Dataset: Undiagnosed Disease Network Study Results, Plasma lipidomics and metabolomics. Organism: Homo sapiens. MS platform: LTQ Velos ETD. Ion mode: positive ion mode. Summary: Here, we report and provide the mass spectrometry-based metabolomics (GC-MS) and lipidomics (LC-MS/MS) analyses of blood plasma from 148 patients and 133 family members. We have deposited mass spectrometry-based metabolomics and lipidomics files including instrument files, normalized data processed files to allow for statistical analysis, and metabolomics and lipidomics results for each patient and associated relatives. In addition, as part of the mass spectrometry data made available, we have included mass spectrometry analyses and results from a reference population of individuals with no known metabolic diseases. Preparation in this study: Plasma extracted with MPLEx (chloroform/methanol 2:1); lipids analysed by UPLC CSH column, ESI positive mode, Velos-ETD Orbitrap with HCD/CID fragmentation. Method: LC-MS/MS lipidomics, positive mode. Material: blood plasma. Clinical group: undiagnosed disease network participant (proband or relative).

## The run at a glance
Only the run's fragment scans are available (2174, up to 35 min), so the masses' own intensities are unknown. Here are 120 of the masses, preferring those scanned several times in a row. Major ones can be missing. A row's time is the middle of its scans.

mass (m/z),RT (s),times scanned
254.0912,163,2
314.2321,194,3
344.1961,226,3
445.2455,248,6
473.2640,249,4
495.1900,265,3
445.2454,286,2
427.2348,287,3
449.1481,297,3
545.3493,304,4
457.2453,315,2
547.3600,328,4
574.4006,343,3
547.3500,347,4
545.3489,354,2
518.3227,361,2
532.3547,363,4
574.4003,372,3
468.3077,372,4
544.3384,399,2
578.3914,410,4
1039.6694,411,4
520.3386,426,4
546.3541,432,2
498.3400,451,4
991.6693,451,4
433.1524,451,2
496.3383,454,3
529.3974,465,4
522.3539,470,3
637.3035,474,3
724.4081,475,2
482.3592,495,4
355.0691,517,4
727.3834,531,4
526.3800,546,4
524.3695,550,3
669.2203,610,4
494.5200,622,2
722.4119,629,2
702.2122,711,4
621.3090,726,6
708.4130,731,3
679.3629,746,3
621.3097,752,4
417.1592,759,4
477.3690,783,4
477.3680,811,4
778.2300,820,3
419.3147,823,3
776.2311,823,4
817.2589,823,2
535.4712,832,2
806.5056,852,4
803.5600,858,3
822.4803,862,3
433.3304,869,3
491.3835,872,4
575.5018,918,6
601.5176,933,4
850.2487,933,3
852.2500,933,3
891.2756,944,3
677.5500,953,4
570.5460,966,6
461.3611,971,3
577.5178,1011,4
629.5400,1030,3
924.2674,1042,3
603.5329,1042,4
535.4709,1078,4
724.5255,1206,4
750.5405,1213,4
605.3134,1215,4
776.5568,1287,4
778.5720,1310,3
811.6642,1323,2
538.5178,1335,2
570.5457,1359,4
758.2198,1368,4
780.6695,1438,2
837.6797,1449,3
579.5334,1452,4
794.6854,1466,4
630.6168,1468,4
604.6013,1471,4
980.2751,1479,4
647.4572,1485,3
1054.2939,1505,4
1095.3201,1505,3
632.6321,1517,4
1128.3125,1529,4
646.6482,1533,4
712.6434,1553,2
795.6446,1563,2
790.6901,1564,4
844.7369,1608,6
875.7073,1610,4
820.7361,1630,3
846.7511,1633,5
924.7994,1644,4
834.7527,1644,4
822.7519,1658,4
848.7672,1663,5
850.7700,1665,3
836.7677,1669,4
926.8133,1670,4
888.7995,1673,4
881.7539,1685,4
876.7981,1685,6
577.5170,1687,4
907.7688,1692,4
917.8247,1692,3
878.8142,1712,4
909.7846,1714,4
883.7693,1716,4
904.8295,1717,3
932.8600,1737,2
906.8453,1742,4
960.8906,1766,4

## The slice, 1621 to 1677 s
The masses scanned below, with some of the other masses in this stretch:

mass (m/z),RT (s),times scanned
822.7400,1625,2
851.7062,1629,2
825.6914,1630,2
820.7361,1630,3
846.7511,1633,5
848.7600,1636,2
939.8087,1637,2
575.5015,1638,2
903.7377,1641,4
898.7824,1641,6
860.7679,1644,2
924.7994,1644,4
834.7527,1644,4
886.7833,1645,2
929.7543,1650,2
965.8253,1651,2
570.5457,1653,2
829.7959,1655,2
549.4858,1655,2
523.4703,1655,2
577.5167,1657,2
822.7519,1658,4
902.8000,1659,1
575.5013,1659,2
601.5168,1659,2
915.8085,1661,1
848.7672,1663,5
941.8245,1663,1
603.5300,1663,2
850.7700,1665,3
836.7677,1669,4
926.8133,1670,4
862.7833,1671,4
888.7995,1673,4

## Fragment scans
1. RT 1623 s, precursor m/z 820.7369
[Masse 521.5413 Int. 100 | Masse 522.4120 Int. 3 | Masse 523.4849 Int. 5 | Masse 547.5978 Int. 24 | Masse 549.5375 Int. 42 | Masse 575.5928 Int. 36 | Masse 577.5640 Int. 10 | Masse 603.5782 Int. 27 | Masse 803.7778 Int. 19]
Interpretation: Tentative composition C51H98NO6+. This scan alone may not settle the call.

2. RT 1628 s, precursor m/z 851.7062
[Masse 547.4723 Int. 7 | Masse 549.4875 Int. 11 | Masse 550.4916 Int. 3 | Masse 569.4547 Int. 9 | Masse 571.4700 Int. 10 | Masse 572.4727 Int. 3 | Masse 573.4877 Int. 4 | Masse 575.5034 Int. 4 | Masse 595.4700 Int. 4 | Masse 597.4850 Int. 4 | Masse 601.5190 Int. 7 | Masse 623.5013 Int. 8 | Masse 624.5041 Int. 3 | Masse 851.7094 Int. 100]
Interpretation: C53H96NaO6+; most likely C53H96O6 as [M+Na]+. No structure assigned. Confidence 0.93. Class: Glycerolipids.
Peaks: 851.7094 C53H96NaO6+ precursor; 623.5013 C39H68NaO4+; 601.5190 C39H69O4+; 595.4700 C37H64NaO4+; 575.5034 C37H67O4+; 573.4877 C37H65O4+; 549.4875 C35H65O4+; 547.4723 C35H63O4+

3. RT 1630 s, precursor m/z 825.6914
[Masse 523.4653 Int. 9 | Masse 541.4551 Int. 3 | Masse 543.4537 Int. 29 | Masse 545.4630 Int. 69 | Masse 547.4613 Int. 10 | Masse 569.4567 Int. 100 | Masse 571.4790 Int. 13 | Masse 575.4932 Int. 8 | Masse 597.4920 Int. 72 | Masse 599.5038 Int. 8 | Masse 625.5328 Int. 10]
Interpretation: Tentative composition C51H94NaO6+. This scan alone may not settle the call.

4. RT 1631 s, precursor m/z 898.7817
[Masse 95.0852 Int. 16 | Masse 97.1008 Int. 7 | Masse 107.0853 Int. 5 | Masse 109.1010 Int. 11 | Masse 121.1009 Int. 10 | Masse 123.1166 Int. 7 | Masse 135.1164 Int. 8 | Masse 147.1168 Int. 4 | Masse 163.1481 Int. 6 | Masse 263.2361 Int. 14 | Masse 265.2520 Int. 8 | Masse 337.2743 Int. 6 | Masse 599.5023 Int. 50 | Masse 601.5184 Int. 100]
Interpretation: triacylglycerol; TG 54:5; C57H100O6; [M+NH4]+.
Peaks: 601.5184 C39H69O4+; 599.5023 C39H67O4+; 337.2743 C21H37O3+; 265.2520 C18H33O+; 263.2361 C18H31O+; 163.1481 C12H19+; 147.1168 C11H15+; 135.1164 C10H15+; 123.1166 C9H15+; 121.1009 C9H13+; 109.1010 C8H13+; 107.0853 C8H11+; 97.1008 C7H13+; 95.0852 C7H11+

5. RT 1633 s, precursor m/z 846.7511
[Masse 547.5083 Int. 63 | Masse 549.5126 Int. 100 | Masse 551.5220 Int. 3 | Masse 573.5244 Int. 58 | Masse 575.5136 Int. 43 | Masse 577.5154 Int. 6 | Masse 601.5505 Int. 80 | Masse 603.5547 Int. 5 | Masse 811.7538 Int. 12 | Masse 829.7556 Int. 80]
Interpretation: Comes out with scan 2, and the two masses fit one molecule, C53H96O6, as [M+Na]+ there and [M+NH4]+ here. So this ion is probably C53H100NO6+.
Peaks: 573.5244 C38H69O3+; 547.5083 C36H67O3+

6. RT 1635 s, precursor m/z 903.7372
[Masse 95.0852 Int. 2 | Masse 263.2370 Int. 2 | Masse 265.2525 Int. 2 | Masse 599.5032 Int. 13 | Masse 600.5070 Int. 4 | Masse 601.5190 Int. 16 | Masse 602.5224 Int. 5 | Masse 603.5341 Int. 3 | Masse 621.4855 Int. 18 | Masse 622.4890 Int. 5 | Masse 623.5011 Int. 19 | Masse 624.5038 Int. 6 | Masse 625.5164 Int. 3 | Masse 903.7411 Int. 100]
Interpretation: Appears at about the same time as scan 4, and the two masses fit one molecule, C57H100O6, as [M+NH4]+ there and [M+Na]+ here. The ion is then C57H100NaO6+.
Peaks: 903.7411 C57H100NaO6+ precursor; 603.5341 C39H71O4+; 601.5190 C39H69O4+; 599.5032 C39H67O4+; 265.2525 C18H33O+; 263.2370 C18H31O+; 95.0852 C7H11+

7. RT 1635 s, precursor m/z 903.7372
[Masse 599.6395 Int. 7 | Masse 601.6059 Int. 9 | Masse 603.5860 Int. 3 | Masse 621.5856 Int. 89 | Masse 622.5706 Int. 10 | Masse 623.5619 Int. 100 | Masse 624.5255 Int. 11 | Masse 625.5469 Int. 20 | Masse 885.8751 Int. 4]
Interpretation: Elutes with scan 4, and the two masses fit one molecule, C57H100O6, as [M+NH4]+ there and [M+Na]+ here. So this ion is probably C57H100NaO6+.

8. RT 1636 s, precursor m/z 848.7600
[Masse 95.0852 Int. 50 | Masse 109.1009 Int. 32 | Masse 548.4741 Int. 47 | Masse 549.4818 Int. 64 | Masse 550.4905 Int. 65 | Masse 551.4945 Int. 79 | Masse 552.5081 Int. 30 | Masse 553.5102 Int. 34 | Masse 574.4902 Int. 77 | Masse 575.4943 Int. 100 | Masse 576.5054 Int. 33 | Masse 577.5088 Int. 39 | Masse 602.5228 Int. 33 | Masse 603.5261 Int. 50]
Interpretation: The ion is C53H100NO6+. What was isolated is the M+2 isotope of that ion.

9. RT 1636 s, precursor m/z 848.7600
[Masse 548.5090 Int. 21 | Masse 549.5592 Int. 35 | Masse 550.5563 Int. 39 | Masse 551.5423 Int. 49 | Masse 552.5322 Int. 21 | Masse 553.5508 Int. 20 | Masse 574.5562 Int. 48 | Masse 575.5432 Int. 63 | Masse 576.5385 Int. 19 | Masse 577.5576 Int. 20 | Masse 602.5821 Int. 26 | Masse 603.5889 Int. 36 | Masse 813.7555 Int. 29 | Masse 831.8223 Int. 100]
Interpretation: Tentative composition C53H100NO6+. What was isolated is the M+2 isotope of that ion.

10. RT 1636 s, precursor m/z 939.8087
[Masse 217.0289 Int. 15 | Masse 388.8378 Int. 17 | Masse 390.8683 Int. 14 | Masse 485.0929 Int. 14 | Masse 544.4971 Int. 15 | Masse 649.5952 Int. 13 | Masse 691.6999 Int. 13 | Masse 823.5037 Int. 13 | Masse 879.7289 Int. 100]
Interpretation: Tentative composition C59H107N2O6+. This ion alone may not settle the call. Confidence 0.60.
Peaks: 879.7289 C56H97NO6+•; 691.6999 C49H89N+•

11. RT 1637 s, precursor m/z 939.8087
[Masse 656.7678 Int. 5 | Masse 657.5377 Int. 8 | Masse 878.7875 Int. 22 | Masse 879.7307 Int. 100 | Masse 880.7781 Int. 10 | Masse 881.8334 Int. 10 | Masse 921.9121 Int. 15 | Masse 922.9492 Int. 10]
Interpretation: Tentative composition C59H107N2O6+. This ion alone may not settle the call. Confidence 0.76.
Peaks: 879.7307 C56H97NO6+•

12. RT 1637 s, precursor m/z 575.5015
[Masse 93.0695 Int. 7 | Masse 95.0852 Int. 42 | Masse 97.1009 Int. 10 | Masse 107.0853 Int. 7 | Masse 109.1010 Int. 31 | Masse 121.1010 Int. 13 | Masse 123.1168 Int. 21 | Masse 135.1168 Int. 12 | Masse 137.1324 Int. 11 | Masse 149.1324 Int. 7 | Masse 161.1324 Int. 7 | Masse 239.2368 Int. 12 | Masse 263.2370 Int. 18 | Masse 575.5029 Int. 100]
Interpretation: The ion is C37H67O4+. Confidence 0.99. Class: Glycerolipids.
Peaks: 575.5029 C37H67O4+ precursor; 263.2370 C18H31O+; 239.2368 C16H31O+; 161.1324 C12H17+; 149.1324 C11H17+; 137.1324 C10H17+; 135.1168 C10H15+; 123.1168 C9H15+; 121.1010 C9H13+; 109.1010 C8H13+; 107.0853 C8H11+; 97.1009 C7H13+; 95.0852 C7H11+; 93.0695 C7H9+

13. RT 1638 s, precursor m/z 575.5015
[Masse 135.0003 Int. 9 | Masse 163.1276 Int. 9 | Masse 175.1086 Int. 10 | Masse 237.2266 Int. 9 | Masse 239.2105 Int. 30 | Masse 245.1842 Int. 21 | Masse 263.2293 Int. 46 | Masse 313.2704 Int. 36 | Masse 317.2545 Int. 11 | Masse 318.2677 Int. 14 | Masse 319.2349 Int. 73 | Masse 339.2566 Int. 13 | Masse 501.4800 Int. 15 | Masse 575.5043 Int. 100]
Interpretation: The ion is C37H67O4+. This scan alone may not settle the call. Some main peaks are unassigned, so the spectrum may be mixed.

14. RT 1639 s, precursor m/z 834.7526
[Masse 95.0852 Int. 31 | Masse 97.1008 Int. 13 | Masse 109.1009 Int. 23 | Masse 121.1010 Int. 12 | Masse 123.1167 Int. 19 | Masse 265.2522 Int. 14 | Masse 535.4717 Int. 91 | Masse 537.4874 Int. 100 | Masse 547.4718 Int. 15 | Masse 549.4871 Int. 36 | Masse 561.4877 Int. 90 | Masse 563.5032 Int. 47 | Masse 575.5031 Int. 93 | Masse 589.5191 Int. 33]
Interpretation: Level 3: TG 49:2 | C52H96O6 | [M+NH4]+. Sum composition; the individual chains are not resolved.
Peaks: 589.5191 C38H69O4+; 575.5031 C37H67O4+; 563.5032 C36H67O4+; 561.4877 C36H65O4+; 549.4871 C35H65O4+; 547.4718 C35H63O4+; 537.4874 C34H65O4+; 535.4717 C34H63O4+; 265.2522 C18H33O+; 123.1167 C9H15+; 121.1010 C9H13+; 109.1009 C8H13+; 97.1008 C7H13+; 95.0852 C7H11+

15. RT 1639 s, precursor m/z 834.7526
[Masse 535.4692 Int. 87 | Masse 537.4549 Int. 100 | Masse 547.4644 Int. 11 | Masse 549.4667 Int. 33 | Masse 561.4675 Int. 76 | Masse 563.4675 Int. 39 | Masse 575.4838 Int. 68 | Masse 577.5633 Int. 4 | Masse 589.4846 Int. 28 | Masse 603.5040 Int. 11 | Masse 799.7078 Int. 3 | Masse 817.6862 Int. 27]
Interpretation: The ion is C52H100NO6+. Some main peaks are unassigned, so the spectrum may be mixed.

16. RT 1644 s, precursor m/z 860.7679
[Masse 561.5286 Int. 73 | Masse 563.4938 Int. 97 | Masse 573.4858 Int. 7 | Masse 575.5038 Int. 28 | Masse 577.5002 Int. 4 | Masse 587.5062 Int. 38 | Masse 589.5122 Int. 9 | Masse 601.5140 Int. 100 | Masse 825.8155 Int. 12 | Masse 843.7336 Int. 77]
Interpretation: [M+NH4]+ of TG 51:3, C54H98O6 (rule-based lipid annotation). Only the total of carbons and double bonds is known.
Peaks: 575.5038 C37H67O4+; 573.4858 C37H65O4+

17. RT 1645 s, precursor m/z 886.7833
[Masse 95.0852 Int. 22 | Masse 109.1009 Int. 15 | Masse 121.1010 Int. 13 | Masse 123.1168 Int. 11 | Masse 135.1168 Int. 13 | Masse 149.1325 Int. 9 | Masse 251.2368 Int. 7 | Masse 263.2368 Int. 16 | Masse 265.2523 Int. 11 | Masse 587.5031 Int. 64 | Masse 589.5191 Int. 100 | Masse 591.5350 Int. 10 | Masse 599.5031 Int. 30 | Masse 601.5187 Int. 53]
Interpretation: triacylglycerol; TG 53:4; C56H100O6; [M+NH4]+.
Peaks: 601.5187 C39H69O4+; 599.5031 C39H67O4+; 591.5350 C38H71O4+; 589.5191 C38H69O4+; 587.5031 C38H67O4+; 265.2523 C18H33O+; 263.2368 C18H31O+; 251.2368 C17H31O+; 149.1325 C11H17+; 135.1168 C10H15+; 123.1168 C9H15+; 121.1010 C9H13+; 109.1009 C8H13+; 95.0852 C7H11+

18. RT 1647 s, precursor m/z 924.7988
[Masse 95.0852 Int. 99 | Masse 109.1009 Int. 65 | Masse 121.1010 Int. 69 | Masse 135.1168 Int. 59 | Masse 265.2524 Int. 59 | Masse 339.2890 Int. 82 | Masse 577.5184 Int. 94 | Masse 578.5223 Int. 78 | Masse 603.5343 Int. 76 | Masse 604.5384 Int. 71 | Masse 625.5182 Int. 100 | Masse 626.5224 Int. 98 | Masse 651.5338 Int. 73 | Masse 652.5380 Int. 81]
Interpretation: Level 3: TG 56:6 | C59H102O6 | [M+NH4]+. Sum composition; the individual chains are not resolved.
Peaks: 651.5338 C43H71O4+; 625.5182 C41H69O4+; 603.5343 C39H71O4+; 577.5184 C37H69O4+; 339.2890 C21H39O3+; 265.2524 C18H33O+; 135.1168 C10H15+; 121.1010 C9H13+; 109.1009 C8H13+; 95.0852 C7H11+

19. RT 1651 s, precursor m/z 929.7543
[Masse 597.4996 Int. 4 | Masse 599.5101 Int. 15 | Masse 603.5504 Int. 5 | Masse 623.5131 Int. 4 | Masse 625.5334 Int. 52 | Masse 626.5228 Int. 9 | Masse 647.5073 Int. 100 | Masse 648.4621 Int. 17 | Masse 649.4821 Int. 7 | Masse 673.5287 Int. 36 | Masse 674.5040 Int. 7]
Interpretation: The ion is C59H102NaO6+. This scan alone may not settle the call.

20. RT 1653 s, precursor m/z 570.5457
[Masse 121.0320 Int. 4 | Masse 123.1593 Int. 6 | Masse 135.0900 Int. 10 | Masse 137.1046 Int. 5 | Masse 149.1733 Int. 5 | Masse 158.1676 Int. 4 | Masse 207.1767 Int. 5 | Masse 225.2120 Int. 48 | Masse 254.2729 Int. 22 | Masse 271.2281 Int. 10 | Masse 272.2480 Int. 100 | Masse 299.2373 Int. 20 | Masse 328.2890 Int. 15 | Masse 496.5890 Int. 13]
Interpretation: Tentative composition C35H72NO4+. This scan alone may not settle the call.

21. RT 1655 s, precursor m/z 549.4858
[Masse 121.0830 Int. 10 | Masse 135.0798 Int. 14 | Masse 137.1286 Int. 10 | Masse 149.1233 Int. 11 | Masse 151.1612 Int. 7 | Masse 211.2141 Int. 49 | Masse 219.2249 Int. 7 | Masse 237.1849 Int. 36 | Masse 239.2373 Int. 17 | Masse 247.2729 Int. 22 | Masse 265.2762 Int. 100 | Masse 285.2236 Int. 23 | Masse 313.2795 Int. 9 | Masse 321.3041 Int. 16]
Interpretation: The ion is C35H65O4+. This scan alone may not settle the call.

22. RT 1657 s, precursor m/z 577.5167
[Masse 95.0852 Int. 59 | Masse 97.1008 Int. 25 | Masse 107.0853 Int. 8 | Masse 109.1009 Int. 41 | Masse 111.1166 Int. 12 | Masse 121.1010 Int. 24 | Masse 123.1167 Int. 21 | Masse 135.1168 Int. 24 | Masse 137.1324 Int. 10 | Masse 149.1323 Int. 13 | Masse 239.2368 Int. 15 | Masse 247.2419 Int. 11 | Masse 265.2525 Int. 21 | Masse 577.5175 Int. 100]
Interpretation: The ion is C37H69O4+. Confidence 1.00.
Peaks: 577.5175 C37H69O4+ precursor; 265.2525 C18H33O+; 247.2419 C18H31+; 239.2368 C16H31O+; 149.1323 C11H17+; 137.1324 C10H17+; 135.1168 C10H15+; 123.1167 C9H15+; 121.1010 C9H13+; 111.1166 C8H15+; 109.1009 C8H13+; 107.0853 C8H11+; 97.1008 C7H13+; 95.0852 C7H11+

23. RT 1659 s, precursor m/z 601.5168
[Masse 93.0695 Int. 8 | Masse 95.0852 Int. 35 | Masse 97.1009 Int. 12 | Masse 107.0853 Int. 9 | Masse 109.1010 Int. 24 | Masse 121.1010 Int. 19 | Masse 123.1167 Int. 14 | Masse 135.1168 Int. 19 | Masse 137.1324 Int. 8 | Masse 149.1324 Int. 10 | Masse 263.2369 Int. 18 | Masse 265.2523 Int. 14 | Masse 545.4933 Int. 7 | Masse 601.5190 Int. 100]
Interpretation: Tentative composition C39H69O4+. Confidence 0.85.
Peaks: 601.5190 C39H69O4+ precursor; 545.4933 C36H65O3+ (loss of C3H4O); 265.2523 C18H33O+; 263.2369 C18H31O+; 149.1324 C11H17+; 137.1324 C10H17+; 135.1168 C10H15+; 123.1167 C9H15+; 121.1010 C9H13+; 109.1010 C8H13+; 107.0853 C8H11+; 97.1009 C7H13+; 95.0852 C7H11+; 93.0695 C7H9+

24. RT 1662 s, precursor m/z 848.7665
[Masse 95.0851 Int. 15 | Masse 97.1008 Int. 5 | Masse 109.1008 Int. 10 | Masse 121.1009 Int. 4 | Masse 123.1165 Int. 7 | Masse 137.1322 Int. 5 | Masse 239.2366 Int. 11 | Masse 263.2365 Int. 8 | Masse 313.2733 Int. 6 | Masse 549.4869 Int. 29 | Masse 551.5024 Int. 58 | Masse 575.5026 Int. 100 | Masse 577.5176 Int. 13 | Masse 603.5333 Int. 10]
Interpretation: Lipid: TG 50:2 (C53H98O6, [M+NH4]+).
Peaks: 603.5333 C39H71O4+; 577.5176 C37H69O4+; 575.5026 C37H67O4+; 551.5024 C35H67O4+; 549.4869 C35H65O4+; 313.2733 C19H37O3+; 263.2365 C18H31O+; 239.2366 C16H31O+; 137.1322 C10H17+; 123.1165 C9H15+; 121.1009 C9H13+; 109.1008 C8H13+; 97.1008 C7H13+; 95.0851 C7H11+

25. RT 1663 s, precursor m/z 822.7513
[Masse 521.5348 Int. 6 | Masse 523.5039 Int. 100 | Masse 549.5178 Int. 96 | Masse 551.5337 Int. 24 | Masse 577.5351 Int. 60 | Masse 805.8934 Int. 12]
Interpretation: Tentative composition C51H100NO6+. This scan alone may not settle the call.

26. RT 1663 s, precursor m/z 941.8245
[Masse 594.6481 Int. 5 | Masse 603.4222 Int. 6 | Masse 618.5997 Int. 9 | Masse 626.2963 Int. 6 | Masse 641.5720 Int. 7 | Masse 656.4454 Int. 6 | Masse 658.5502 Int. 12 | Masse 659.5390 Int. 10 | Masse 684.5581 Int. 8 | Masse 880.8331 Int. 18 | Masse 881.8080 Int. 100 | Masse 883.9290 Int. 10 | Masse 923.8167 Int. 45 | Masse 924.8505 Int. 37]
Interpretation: Tentative composition C59H109N2O6+. This ion alone may not settle the call. Confidence 0.74.
Peaks: 923.8167 C59H107N2O5+ (loss of H2O); 881.8080 C57H105N2O4+ (loss of C2H4O2); 880.8331 C58H108N2O3+•; 658.5502 C42H74O5+•; 641.5720 C39H77O6+

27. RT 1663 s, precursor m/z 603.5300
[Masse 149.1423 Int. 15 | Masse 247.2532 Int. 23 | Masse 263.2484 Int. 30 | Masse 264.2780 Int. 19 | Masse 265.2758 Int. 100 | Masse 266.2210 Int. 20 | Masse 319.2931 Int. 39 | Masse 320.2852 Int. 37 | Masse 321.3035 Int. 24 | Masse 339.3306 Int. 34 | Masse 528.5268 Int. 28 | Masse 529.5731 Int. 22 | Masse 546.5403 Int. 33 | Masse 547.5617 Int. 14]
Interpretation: The ion is C39H71O4+. This scan alone may not settle the call.

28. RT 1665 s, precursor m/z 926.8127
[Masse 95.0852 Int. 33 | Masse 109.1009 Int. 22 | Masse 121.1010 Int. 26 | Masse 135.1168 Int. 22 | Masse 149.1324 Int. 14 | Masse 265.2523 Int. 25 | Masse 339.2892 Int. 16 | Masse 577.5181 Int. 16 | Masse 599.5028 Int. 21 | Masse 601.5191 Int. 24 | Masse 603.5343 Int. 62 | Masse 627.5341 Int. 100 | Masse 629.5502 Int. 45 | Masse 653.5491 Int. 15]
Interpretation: Level 3: TG 56:5 | C59H104O6 | [M+NH4]+.
Peaks: 653.5491 C43H73O4+; 629.5502 C41H73O4+; 627.5341 C41H71O4+; 603.5343 C39H71O4+; 601.5191 C39H69O4+; 599.5028 C39H67O4+; 577.5181 C37H69O4+; 339.2892 C21H39O3+; 265.2523 C18H33O+; 149.1324 C11H17+; 135.1168 C10H15+; 121.1010 C9H13+; 109.1009 C8H13+; 95.0852 C7H11+

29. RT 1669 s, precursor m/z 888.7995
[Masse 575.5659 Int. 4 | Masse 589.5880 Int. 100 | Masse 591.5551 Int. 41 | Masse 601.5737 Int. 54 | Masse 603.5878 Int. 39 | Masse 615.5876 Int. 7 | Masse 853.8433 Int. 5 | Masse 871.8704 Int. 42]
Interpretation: Tentative composition C56H106NO6+.

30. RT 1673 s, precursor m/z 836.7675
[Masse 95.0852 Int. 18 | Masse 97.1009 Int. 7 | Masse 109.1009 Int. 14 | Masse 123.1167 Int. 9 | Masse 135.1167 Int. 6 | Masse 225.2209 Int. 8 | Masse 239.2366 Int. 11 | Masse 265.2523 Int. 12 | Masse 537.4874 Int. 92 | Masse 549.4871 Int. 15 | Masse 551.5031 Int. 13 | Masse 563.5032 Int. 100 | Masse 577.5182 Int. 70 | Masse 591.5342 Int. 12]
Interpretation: triacylglycerol; TG 49:1; C52H98O6; [M+NH4]+. Only the total of carbons and double bonds is known.
Peaks: 591.5342 C38H71O4+; 577.5182 C37H69O4+; 563.5032 C36H67O4+; 551.5031 C35H67O4+; 549.4871 C35H65O4+; 537.4874 C34H65O4+; 265.2523 C18H33O+; 239.2366 C16H31O+; 225.2209 C15H29O+; 135.1167 C10H15+; 123.1167 C9H15+; 109.1009 C8H13+; 97.1009 C7H13+; 95.0852 C7H11+

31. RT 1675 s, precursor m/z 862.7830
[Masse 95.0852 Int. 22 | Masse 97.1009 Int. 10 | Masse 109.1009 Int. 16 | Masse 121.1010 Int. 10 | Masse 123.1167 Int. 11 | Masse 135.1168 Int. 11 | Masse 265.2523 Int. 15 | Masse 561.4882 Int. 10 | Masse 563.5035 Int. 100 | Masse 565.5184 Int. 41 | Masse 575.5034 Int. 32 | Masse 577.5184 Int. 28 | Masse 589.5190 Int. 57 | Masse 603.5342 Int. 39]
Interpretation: [M+NH4]+ of TG 51:2, C54H100O6 (rule-based lipid annotation).
Peaks: 603.5342 C39H71O4+; 589.5190 C38H69O4+; 577.5184 C37H69O4+; 575.5034 C37H67O4+; 565.5184 C36H69O4+; 563.5035 C36H67O4+; 561.4882 C36H65O4+; 265.2523 C18H33O+; 135.1168 C10H15+; 123.1167 C9H15+; 121.1010 C9H13+; 109.1009 C8H13+; 97.1009 C7H13+; 95.0852 C7H11+

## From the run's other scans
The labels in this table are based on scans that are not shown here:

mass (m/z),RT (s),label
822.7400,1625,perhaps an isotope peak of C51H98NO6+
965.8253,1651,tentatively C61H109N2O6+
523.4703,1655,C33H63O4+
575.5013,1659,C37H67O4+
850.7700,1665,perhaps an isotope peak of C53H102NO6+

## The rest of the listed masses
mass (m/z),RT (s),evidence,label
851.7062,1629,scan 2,probably C53H96O6 [M+Na]+
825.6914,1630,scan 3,tentatively C51H94NaO6+
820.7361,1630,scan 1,tentatively C51H98NO6+
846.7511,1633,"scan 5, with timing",probably [M+NH4]+ of the molecule that gives 851.7062 (C53H96O6)
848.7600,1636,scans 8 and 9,perhaps an isotope peak of C53H100NO6+
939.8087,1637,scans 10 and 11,tentatively C59H107N2O6+
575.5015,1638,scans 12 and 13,C37H67O4+
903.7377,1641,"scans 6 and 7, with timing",probably [M+Na]+ of the molecule that gives 898.7824 (TG 54:5)
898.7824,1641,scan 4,"TG 54:5, C57H100O6 [M+NH4]+"
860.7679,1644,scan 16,"TG 51:3, C54H98O6 [M+NH4]+"
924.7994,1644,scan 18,"TG 56:6, C59H102O6 [M+NH4]+"
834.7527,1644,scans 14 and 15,"TG 49:2, C52H96O6 [M+NH4]+"
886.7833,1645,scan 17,"TG 53:4, C56H100O6 [M+NH4]+"
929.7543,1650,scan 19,probably C59H102NaO6+
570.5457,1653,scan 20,tentatively C35H72NO4+
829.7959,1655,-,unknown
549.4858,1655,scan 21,probably C35H65O4+
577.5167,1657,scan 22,C37H69O4+
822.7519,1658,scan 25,tentatively C51H100NO6+
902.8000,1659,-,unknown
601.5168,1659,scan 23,tentatively C39H69O4+
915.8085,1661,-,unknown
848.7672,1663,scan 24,"TG 50:2, C53H98O6 [M+NH4]+"
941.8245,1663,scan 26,tentatively C59H109N2O6+
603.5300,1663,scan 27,probably C39H71O4+
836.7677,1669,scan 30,"TG 49:1, C52H98O6 [M+NH4]+"
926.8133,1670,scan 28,"TG 56:5, C59H104O6 [M+NH4]+"
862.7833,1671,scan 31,"TG 51:2, C54H100O6 [M+NH4]+"
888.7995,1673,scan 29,tentatively C56H106NO6+

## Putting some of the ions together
- At 1629 s, 2 masses probably come from one molecule, C53H96O6: 851.7062 [M+Na]+ and 846.7511 [M+NH4]+.
- At 1641 s, 2 masses probably come from one molecule, TG 54:5 (C57H100O6): 898.7824 [M+NH4]+ and 903.7377 [M+Na]+.